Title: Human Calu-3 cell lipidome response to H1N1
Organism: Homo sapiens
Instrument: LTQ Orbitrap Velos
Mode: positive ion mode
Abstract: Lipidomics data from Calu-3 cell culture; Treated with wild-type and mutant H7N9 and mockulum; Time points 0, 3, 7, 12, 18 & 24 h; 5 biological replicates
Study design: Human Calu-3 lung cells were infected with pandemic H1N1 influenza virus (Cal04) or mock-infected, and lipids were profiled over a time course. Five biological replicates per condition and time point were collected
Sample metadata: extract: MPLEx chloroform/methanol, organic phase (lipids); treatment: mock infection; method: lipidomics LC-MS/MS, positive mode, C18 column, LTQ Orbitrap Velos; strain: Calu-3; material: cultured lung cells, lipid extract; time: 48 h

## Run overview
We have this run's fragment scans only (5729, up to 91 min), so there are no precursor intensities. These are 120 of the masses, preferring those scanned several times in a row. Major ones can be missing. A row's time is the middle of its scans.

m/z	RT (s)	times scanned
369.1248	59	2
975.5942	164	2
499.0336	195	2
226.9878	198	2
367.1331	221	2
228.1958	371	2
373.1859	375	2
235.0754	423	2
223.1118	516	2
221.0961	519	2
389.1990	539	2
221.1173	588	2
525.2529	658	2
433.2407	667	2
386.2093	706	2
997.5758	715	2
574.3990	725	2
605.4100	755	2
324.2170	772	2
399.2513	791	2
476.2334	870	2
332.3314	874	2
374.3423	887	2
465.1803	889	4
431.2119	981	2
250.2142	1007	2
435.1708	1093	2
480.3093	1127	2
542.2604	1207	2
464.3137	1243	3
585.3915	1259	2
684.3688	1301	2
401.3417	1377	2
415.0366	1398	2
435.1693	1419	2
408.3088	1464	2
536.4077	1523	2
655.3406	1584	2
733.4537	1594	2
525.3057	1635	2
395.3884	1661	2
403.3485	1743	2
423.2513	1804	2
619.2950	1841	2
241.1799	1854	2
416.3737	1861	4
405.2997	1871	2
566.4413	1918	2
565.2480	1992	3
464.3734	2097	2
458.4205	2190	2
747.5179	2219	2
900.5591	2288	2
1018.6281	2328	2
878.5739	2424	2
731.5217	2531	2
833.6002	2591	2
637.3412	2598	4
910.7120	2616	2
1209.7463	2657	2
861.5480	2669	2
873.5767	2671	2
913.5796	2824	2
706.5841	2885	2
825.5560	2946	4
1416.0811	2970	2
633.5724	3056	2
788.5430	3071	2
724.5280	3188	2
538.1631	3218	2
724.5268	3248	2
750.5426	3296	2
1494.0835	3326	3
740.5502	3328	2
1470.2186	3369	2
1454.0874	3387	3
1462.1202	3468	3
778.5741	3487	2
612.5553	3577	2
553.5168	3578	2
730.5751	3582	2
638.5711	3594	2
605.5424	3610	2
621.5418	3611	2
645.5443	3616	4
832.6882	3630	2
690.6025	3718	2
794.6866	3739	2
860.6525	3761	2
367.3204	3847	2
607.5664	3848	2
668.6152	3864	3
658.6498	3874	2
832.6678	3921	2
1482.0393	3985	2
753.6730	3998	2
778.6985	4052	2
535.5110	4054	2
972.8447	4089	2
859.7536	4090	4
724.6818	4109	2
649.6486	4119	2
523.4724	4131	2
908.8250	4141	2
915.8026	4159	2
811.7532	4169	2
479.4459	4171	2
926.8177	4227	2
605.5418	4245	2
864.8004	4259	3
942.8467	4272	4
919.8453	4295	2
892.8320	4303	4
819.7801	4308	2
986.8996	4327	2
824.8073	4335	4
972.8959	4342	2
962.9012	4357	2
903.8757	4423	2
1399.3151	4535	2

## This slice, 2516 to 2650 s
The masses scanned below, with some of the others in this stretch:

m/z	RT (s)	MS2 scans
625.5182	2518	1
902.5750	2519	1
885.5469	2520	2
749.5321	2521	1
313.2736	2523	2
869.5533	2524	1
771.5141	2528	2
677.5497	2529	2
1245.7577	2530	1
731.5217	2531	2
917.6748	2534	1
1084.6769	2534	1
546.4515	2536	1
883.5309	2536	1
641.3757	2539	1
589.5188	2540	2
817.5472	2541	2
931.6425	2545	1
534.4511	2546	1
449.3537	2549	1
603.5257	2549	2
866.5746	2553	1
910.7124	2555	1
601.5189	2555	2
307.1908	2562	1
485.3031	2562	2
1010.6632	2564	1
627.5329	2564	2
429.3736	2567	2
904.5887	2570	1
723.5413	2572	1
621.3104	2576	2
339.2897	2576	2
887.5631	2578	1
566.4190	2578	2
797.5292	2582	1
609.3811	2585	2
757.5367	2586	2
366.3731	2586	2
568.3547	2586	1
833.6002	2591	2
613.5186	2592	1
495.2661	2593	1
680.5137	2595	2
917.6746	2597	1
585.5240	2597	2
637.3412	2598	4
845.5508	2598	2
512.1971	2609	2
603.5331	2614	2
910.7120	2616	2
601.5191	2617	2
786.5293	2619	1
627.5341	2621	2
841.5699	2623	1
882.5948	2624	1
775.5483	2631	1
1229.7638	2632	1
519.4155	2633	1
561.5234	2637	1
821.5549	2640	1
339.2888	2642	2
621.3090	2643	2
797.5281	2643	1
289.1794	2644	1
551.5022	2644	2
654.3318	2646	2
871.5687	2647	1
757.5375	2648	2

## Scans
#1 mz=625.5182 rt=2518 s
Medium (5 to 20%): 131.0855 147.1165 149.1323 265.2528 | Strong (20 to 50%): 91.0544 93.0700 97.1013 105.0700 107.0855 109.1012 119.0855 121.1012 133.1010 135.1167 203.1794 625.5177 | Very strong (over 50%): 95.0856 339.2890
Likely formula C41H70O5 ([M+H-H2O]+, ion C41H69O4+). Confidence 0.98.
Annotated peaks:
- 625.5177 = precursor
- 339.2890 = C21H39O3+
- 265.2528 = C18H33O+
- 203.1794 = C15H23+
- 149.1323 = C11H17+
- 147.1165 = C11H15+
- 135.1167 = C10H15+
- 133.1010 = C10H13+
- 131.0855 = C10H11+
- 121.1012 = C9H13+
- 119.0855 = C9H11+
- 109.1012 = C8H13+
- 107.0855 = C8H11+
- 105.0700 = C8H9+
- 97.1013 = C7H13+
- 95.0856 = C7H11+
- 93.0700 = C7H9+
- 91.0544 = C7H7+

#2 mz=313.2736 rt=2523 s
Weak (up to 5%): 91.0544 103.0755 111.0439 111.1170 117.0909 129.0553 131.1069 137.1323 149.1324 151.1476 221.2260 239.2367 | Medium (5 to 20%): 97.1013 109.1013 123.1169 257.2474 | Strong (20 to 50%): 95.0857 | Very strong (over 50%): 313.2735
Ion formula C19H37O3+; adduct and structure open. Confidence 1.00.
Annotated peaks:
- 313.2735 = precursor
- 257.2474 = C16H33O2+ loss of C3H4O
- 239.2367 = C16H31O+ loss of C3H6O2
- 221.2260 = C16H29+ loss of C3H8O3
- 151.1476 = C11H19+
- 149.1324 = C11H17+
- 137.1323 = C10H17+
- 131.1069 = C7H15O2+
- 129.0553 = C6H9O3+
- 123.1169 = C9H15+
- 117.0909 = C6H13O2+
- 111.1170 = C8H15+
- 111.0439 = C6H7O2+
- 109.1013 = C8H13+
- 103.0755 = C5H11O2+
- 97.1013 = C7H13+
- 95.0857 = C7H11+
- 91.0544 = C7H7+

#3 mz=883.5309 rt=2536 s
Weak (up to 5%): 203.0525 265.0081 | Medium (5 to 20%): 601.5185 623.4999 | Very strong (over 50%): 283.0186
Likely formula C45H81O13P ([M+Na]+, ion C45H81NaO13P+). Confidence 0.96.
Annotated peaks:
- 283.0186 = C6H13NaO9P+
- 265.0081 = C6H11NaO8P+

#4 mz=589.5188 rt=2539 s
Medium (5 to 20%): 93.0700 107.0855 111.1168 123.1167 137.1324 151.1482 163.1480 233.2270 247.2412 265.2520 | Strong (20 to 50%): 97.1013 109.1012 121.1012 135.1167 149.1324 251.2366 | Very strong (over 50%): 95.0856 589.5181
Ion formula C38H69O4+; adduct and structure open. Confidence 0.99.
Annotated peaks:
- 589.5181 = precursor
- 265.2520 = C18H33O+
- 251.2366 = C17H31O+
- 247.2412 = C18H31+
- 233.2270 = C17H29+
- 163.1480 = C12H19+
- 151.1482 = C11H19+
- 149.1324 = C11H17+
- 137.1324 = C10H17+
- 135.1167 = C10H15+
- 123.1167 = C9H15+
- 121.1012 = C9H13+
- 111.1168 = C8H15+
- 109.1012 = C8H13+
- 107.0855 = C8H11+
- 97.1013 = C7H13+
- 95.0856 = C7H11+
- 93.0700 = C7H9+

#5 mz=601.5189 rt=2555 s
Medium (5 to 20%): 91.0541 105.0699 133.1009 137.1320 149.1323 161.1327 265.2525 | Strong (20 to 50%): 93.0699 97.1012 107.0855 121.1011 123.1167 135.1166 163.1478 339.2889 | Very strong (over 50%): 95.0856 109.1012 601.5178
Likely formula C39H70O5 ([M+H-H2O]+, ion C39H69O4+). Confidence 0.95.
Annotated peaks:
- 601.5178 = precursor
- 339.2889 = C21H39O3+
- 265.2525 = C18H33O+
- 163.1478 = C12H19+
- 161.1327 = C12H17+
- 149.1323 = C11H17+
- 137.1320 = C10H17+
- 135.1166 = C10H15+
- 133.1009 = C10H13+
- 123.1167 = C9H15+
- 121.1011 = C9H13+
- 109.1012 = C8H13+
- 107.0855 = C8H11+
- 105.0699 = C8H9+
- 97.1012 = C7H13+
- 95.0856 = C7H11+
- 93.0699 = C7H9+
- 91.0541 = C7H7+

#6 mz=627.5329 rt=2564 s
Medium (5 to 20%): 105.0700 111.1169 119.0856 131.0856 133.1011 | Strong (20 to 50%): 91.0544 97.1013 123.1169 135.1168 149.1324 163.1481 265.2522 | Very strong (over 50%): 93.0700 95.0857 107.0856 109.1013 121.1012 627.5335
Likely formula C41H72O5 ([M+H-H2O]+, ion C41H71O4+). Confidence 0.99.
Annotated peaks:
- 627.5335 = precursor
- 265.2522 = C18H33O+
- 163.1481 = C12H19+
- 149.1324 = C11H17+
- 135.1168 = C10H15+
- 133.1011 = C10H13+
- 131.0856 = C10H11+
- 123.1169 = C9H15+
- 121.1012 = C9H13+
- 119.0856 = C9H11+
- 111.1169 = C8H15+
- 109.1013 = C8H13+
- 107.0856 = C8H11+
- 105.0700 = C8H9+
- 97.1013 = C7H13+
- 95.0857 = C7H11+
- 93.0700 = C7H9+
- 91.0544 = C7H7+

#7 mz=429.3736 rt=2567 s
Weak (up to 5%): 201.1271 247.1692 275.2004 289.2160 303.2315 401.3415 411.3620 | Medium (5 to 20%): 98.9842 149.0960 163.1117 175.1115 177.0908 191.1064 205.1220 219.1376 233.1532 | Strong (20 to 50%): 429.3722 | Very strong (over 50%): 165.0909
Ion formula C29H49O2+; adduct and structure open. Confidence 0.99. Class: Prenol lipids.
Annotated peaks:
- 429.3722 = precursor
- 401.3415 = C27H45O2+ loss of C2H4
- 303.2315 = C20H31O2+
- 233.1532 = C15H21O2+
- 219.1376 = C14H19O2+
- 205.1220 = C13H17O2+
- 191.1064 = C12H15O2+
- 177.0908 = C11H13O2+
- 175.1115 = C12H15O+
- 165.0909 = C10H13O2+
- 163.1117 = C11H15O+
- 149.0960 = C10H13O+

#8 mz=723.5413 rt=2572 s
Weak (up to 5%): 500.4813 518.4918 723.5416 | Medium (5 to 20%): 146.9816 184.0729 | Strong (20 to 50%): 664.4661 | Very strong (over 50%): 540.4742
[M+Na]+ of SM 34:2;O2, C39H77N2O6P. Confidence 0.98.
Annotated peaks:
- 723.5416 = precursor
- 664.4661 = C36H68NNaO6P+ loss of C3H9N
- 540.4742 = C34H63NNaO2+
- 146.9816 = C2H5NaO4P+

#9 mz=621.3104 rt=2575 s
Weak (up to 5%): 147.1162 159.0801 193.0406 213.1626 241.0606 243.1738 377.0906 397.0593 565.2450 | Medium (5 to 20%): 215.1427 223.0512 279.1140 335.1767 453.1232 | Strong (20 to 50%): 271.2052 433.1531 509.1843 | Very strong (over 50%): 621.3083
Likely formula C33H50O7P2 ([M+H]+, ion C33H51O7P2+). Confidence 0.96.
Annotated peaks:
- 621.3083 = precursor
- 565.2450 = C29H43O7P2+ loss of C4H8
- 509.1843 = C25H35O7P2+
- 453.1232 = C21H27O7P2+
- 433.1531 = C19H31O7P2+
- 397.0593 = C17H19O7P2+
- 377.0906 = C15H23O7P2+
- 335.1767 = C19H28O3P+
- 279.1140 = C15H20O3P+
- 271.2052 = C19H27O+
- 243.1738 = C17H23O+
- 223.0512 = C11H12O3P+
- 215.1427 = C15H19O+
- 159.0801 = C11H11O+
- 147.1162 = C11H15+

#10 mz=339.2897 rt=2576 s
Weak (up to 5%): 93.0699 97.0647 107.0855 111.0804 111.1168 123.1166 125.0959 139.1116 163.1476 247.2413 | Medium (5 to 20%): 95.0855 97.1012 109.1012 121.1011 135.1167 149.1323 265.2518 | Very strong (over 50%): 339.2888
C21H40O4, seen as [M+H-H2O]+: MG 18:1.
Annotated peaks:
- 339.2888 = precursor
- 265.2518 = C18H33O+ loss of C3H6O2
- 247.2413 = C18H31+ loss of C3H8O3
- 163.1476 = C12H19+
- 149.1323 = C11H17+
- 139.1116 = C9H15O+
- 135.1167 = C10H15+
- 125.0959 = C8H13O+
- 123.1166 = C9H15+
- 121.1011 = C9H13+
- 111.1168 = C8H15+
- 111.0804 = C7H11O+
- 109.1012 = C8H13+
- 107.0855 = C8H11+
- 97.1012 = C7H13+
- 97.0647 = C6H9O+
- 95.0855 = C7H11+
- 93.0699 = C7H9+

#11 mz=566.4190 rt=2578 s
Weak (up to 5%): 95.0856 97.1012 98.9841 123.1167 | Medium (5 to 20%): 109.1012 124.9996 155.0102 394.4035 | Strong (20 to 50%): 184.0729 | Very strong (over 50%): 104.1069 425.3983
Ion formula C29H61NO7P+; adduct and structure open. Confidence 1.00. Class: Glycerophospholipids.
Annotated peaks:
- 425.3983 = C27H53O3+
- 394.4035 = C26H52NO+
- 184.0729 = C5H15NO4P+
- 155.0102 = C3H8O5P+
- 124.9996 = C2H6O4P+
- 109.1012 = C8H13+
- 104.1069 = C5H14NO+
- 95.0856 = C7H11+

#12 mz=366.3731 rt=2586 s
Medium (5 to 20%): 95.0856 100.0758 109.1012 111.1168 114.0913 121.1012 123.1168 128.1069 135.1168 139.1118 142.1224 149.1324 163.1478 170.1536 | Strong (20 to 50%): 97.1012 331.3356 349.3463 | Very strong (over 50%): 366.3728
Likely formula C24H47NO ([M+H]+, ion C24H48NO+). Confidence 0.98.
Annotated peaks:
- 366.3728 = precursor
- 349.3463 = C24H45O+ loss of NH3
- 331.3356 = C24H43+ loss of H2O + NH3
- 170.1536 = C10H20NO+
- 163.1478 = C12H19+
- 149.1324 = C11H17+
- 142.1224 = C8H16NO+
- 139.1118 = C9H15O+
- 135.1168 = C10H15+
- 128.1069 = C7H14NO+
- 123.1168 = C9H15+
- 121.1012 = C9H13+
- 114.0913 = C6H12NO+
- 111.1168 = C8H15+
- 109.1012 = C8H13+
- 100.0758 = C5H10NO+
- 97.1012 = C7H13+
- 95.0856 = C7H11+

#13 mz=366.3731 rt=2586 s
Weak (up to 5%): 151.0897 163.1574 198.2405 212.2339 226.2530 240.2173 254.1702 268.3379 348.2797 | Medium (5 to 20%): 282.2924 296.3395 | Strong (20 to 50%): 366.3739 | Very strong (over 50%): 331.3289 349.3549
Ion formula C24H48NO+; adduct and structure open. A better scan would help confirm this. Much of the strong signal is not assigned to this ion.

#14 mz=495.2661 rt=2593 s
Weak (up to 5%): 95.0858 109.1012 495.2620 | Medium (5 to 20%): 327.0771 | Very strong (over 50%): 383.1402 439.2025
[M+H]+ of C30H39O4P; a weak lead is tris(4-tert-butylphenyl) phosphate, CC(C)(C)c1ccc(OP(=O)(Oc2ccc(C(C)(C)C)cc2)Oc2ccc(C(C)(C)C)cc2)cc1 or something close to it. Confidence 0.51.
Candidates for C30H39O4P [M+H]+, with the chance of each:
- tris(4-tert-butylphenyl) phosphate, CC(C)(C)c1ccc(OP(=O)(Oc2ccc(C(C)(C)C)cc2)Oc2ccc(C(C)(C)C)cc2)cc1, p=33%
- Tris(tert-butylphenyl) phosphate, CC(C)(C)c1ccccc1OP(=O)(Oc1ccccc1C(C)(C)C)Oc1ccccc1C(C)(C)C, p=9%
- tris[4-(2-methylpropyl)phenyl] phosphate, CC(C)Cc1ccc(OP(=O)(Oc2ccc(CC(C)C)cc2)Oc2ccc(CC(C)C)cc2)cc1, p=6%
- not listed, p=52%
Annotated peaks:
- 495.2620 = precursor
- 439.2025 = C26H32O4P+ loss of C4H8
- 383.1402 = C22H24O4P+
- 327.0771 = C18H16O4P+

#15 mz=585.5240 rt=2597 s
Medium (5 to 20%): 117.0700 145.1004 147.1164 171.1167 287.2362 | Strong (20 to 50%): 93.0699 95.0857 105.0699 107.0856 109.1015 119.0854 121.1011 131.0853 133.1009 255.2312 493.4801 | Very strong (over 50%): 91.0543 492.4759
Likely formula C39H68O3 ([M+H]+, ion C39H69O3+). Confidence 0.71.
Candidates for C39H68O3 [M+H]+, with the chance of each:
- nonadecanoyl (5Z,8Z,11Z,14Z)-icosa-5,8,11,14-tetraenoate, CCCCCC=CCC=CCC=CCC=CCCCC(=O)OC(=O)CCCCCCCCCCCCCCCCCC, p=23%
- CCCCCC=CCC=CCC=CCC=CCCCC(=O)OCC(=O)CCCCCCCCCCCCCCCCC (in silico), p=3%
- not listed, p=74%
Annotated peaks:
- 287.2362 = C20H31O+
- 255.2312 = C16H31O2+
- 171.1167 = C13H15+
- 147.1164 = C11H15+
- 145.1004 = C11H13+
- 133.1009 = C10H13+
- 131.0853 = C10H11+
- 121.1011 = C9H13+
- 119.0854 = C9H11+
- 117.0700 = C9H9+
- 109.1015 = C8H13+
- 107.0856 = C8H11+
- 105.0699 = C8H9+
- 95.0857 = C7H11+
- 93.0699 = C7H9+
- 91.0543 = C7H7+

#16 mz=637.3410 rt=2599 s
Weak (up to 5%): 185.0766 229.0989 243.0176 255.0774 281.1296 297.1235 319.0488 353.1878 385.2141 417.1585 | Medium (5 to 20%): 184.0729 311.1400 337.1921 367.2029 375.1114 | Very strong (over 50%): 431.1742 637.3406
Ranked ion formulas (unconfirmed): C34H55O7P2+ 0.40. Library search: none.

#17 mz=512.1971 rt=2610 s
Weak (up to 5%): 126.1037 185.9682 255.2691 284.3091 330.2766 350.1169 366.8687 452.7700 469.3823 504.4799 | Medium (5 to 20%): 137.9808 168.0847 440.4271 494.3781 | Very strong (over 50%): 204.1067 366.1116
Ion formula C20H34NO14+; adduct and structure open. A better scan would help confirm this. Much of the strong signal is not assigned to this ion.

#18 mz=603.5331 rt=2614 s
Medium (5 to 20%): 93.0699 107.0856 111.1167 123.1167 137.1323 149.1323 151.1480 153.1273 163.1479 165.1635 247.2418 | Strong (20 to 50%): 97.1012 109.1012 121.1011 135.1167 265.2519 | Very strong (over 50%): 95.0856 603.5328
Likely formula C39H72O5 ([M+H-H2O]+, ion C39H71O4+). Confidence 0.96. Class: Glycerolipids.
Annotated peaks:
- 603.5328 = precursor
- 265.2519 = C18H33O+
- 247.2418 = C18H31+
- 165.1635 = C12H21+
- 163.1479 = C12H19+
- 153.1273 = C10H17O+
- 151.1480 = C11H19+
- 149.1323 = C11H17+
- 137.1323 = C10H17+
- 135.1167 = C10H15+
- 123.1167 = C9H15+
- 121.1011 = C9H13+
- 111.1167 = C8H15+
- 109.1012 = C8H13+
- 107.0856 = C8H11+
- 97.1012 = C7H13+
- 95.0856 = C7H11+
- 93.0699 = C7H9+

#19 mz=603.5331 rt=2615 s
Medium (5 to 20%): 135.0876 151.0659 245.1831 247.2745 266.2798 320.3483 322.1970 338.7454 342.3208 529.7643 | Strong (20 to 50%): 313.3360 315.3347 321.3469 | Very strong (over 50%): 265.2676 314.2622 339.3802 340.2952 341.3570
Ion formula C39H71O4+; adduct and structure open. A better scan would help confirm this.

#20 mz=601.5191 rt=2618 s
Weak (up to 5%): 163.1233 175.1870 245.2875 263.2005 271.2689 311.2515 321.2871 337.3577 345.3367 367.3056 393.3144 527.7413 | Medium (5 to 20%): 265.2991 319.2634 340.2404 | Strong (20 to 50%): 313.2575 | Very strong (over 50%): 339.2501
Tentative composition C39H69O4+. A better scan would help confirm this.

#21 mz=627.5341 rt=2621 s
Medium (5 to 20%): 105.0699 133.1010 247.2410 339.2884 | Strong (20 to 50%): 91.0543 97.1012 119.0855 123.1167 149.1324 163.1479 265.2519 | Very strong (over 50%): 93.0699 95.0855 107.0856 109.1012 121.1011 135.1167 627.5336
Likely formula C41H72O5 ([M+H-H2O]+, ion C41H71O4+). Confidence 0.99. Class: Glycerolipids.
Annotated peaks:
- 627.5336 = precursor
- 339.2884 = C21H39O3+
- 265.2519 = C18H33O+
- 247.2410 = C18H31+
- 163.1479 = C12H19+
- 149.1324 = C11H17+
- 135.1167 = C10H15+
- 133.1010 = C10H13+
- 123.1167 = C9H15+
- 121.1011 = C9H13+
- 119.0855 = C9H11+
- 109.1012 = C8H13+
- 107.0856 = C8H11+
- 105.0699 = C8H9+
- 97.1012 = C7H13+
- 95.0855 = C7H11+
- 93.0699 = C7H9+
- 91.0543 = C7H7+

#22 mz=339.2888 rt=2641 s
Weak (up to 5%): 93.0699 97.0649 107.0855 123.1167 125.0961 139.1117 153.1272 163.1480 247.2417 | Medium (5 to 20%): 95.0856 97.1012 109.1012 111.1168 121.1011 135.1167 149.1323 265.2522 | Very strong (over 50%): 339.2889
Ion formula C21H39O3+; adduct and structure open. Confidence 1.00.
Annotated peaks:
- 339.2889 = precursor
- 265.2522 = C18H33O+ loss of C3H6O2
- 247.2417 = C18H31+ loss of C3H8O3
- 163.1480 = C12H19+
- 153.1272 = C10H17O+
- 149.1323 = C11H17+
- 139.1117 = C9H15O+
- 135.1167 = C10H15+
- 125.0961 = C8H13O+
- 123.1167 = C9H15+
- 121.1011 = C9H13+
- 111.1168 = C8H15+
- 109.1012 = C8H13+
- 107.0855 = C8H11+
- 97.1012 = C7H13+
- 97.0649 = C6H9O+
- 95.0856 = C7H11+
- 93.0699 = C7H9+

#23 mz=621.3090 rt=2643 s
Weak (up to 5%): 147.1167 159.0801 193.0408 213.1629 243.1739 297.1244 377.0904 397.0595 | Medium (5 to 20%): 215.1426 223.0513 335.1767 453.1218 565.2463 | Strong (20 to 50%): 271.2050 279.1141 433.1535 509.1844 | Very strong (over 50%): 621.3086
Likely formula C33H50O7P2 ([M+H]+, ion C33H51O7P2+). Confidence 0.96.
Annotated peaks:
- 621.3086 = precursor
- 565.2463 = C29H43O7P2+ loss of C4H8
- 509.1844 = C25H35O7P2+
- 453.1218 = C21H27O7P2+
- 433.1535 = C19H31O7P2+
- 397.0595 = C17H19O7P2+
- 377.0904 = C15H23O7P2+
- 335.1767 = C19H28O3P+
- 297.1244 = C15H22O4P+
- 279.1141 = C15H20O3P+
- 271.2050 = C19H27O+
- 243.1739 = C17H23O+
- 223.0513 = C11H12O3P+
- 215.1426 = C15H19O+
- 213.1629 = C16H21+
- 159.0801 = C11H11O+
- 147.1167 = C11H15+

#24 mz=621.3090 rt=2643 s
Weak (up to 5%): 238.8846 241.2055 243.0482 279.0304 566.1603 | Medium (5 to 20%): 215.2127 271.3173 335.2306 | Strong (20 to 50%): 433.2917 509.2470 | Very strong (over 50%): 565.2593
Ion formula C33H51O7P2+; adduct and structure open. A better scan would help confirm this.

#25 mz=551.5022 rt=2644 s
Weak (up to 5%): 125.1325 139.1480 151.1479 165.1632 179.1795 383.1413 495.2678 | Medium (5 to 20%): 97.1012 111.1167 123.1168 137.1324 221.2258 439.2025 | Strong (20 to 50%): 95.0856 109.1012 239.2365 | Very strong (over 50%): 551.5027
Ion formula C35H67O4+; adduct and structure open. Confidence 1.00.
Annotated peaks:
- 551.5027 = precursor
- 239.2365 = C16H31O+
- 221.2258 = C16H29+
- 165.1632 = C12H21+
- 151.1479 = C11H19+
- 137.1324 = C10H17+
- 125.1325 = C9H17+
- 123.1168 = C9H15+
- 111.1167 = C8H15+
- 109.1012 = C8H13+
- 97.1012 = C7H13+
- 95.0856 = C7H11+

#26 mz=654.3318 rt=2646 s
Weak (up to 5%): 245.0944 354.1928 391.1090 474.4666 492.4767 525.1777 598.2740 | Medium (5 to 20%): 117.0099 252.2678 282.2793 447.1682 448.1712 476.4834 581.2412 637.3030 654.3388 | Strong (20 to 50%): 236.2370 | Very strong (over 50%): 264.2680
Tentative composition C33H54NO8P2+. This spectrum alone may not be enough to confirm it. Confidence 0.58.
Annotated peaks:
- 654.3388 = precursor
- 637.3030 = C33H51O8P2+ loss of NH3
- 581.2412 = C29H43O8P2+ loss of C4H11N
- 447.1682 = C20H33O7P2+
- 282.2793 = C18H36NO+
- 264.2680 = C18H34N+
- 252.2678 = C17H34N+
- 236.2370 = C16H30N+

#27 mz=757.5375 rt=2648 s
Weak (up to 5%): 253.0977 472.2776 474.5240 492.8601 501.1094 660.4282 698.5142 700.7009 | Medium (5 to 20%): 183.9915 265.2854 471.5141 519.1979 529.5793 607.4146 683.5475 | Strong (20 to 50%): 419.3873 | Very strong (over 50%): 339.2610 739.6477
Tentative composition C42H78O9P+. A better scan would help confirm this. Much of the strong signal is not assigned to this ion.

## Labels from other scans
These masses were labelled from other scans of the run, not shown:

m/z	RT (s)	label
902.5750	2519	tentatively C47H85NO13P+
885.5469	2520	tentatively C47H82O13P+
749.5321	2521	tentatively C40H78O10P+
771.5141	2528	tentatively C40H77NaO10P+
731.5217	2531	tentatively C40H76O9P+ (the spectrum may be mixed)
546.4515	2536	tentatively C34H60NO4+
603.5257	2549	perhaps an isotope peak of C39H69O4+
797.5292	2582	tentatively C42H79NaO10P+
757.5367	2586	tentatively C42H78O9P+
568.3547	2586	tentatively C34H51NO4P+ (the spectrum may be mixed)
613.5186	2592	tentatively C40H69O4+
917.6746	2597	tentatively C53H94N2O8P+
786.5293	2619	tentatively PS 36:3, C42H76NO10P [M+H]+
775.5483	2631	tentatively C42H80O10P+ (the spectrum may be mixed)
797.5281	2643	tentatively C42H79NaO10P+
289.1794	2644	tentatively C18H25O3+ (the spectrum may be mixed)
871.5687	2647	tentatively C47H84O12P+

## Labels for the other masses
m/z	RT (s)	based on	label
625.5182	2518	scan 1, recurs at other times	probably C41H70O5 [M+H-H2O]+ (perhaps background, or a peak's tail)
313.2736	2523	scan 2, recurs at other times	C19H37O3+ (perhaps background, or a peak's tail)
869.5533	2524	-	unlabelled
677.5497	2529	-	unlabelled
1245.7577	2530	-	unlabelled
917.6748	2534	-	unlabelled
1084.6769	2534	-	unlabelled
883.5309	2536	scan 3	probably C45H81O13P [M+Na]+
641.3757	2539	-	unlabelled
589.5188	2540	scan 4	C38H69O4+
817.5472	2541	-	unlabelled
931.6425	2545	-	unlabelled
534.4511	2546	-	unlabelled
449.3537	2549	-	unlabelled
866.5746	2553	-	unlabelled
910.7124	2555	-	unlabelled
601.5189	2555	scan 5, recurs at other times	probably C39H70O5 [M+H-H2O]+ (perhaps background, or a peak's tail)
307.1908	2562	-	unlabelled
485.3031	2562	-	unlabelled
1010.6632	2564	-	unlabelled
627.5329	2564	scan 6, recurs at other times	probably C41H72O5 [M+H-H2O]+ (perhaps background, or a peak's tail)
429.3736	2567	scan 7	C29H49O2+
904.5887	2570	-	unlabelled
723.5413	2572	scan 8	SM 34:2;O2, C39H77N2O6P [M+Na]+
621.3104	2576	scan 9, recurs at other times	probably C33H50O7P2 [M+H]+ (perhaps background, or a peak's tail)
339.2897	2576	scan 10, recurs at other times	putatively MG 18:1, C21H40O4 [M+H-H2O]+ (perhaps background, or a peak's tail)
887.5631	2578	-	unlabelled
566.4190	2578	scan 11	C29H61NO7P+
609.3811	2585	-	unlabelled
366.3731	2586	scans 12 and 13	probably C24H47NO [M+H]+
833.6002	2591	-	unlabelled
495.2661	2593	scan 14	tentatively tris(4-tert-butylphenyl) phosphate or an isomer, C30H39O4P [M+H]+, usually a lab contaminant
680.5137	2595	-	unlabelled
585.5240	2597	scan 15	probably C39H68O3 [M+H]+
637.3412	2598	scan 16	unlabelled
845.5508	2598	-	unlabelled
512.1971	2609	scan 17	probably C20H34NO14+ (the spectrum may be mixed)
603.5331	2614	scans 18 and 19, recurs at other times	probably C39H72O5 [M+H-H2O]+ (perhaps background, or a peak's tail)
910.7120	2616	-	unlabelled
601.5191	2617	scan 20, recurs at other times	tentatively C39H69O4+ (perhaps background, or a peak's tail)
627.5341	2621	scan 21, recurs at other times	probably C41H72O5 [M+H-H2O]+ (perhaps background, or a peak's tail)
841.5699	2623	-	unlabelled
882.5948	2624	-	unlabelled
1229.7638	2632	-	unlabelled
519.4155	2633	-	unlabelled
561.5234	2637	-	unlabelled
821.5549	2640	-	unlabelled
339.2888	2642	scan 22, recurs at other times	C21H39O3+ (perhaps background, or a peak's tail)
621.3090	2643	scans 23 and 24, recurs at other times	probably C33H50O7P2 [M+H]+ (perhaps background, or a peak's tail)
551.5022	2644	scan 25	C35H67O4+
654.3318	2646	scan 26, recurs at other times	tentatively C33H54NO8P2+ (perhaps background, or a peak's tail)
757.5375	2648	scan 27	tentatively C42H78O9P+ (the spectrum may be mixed)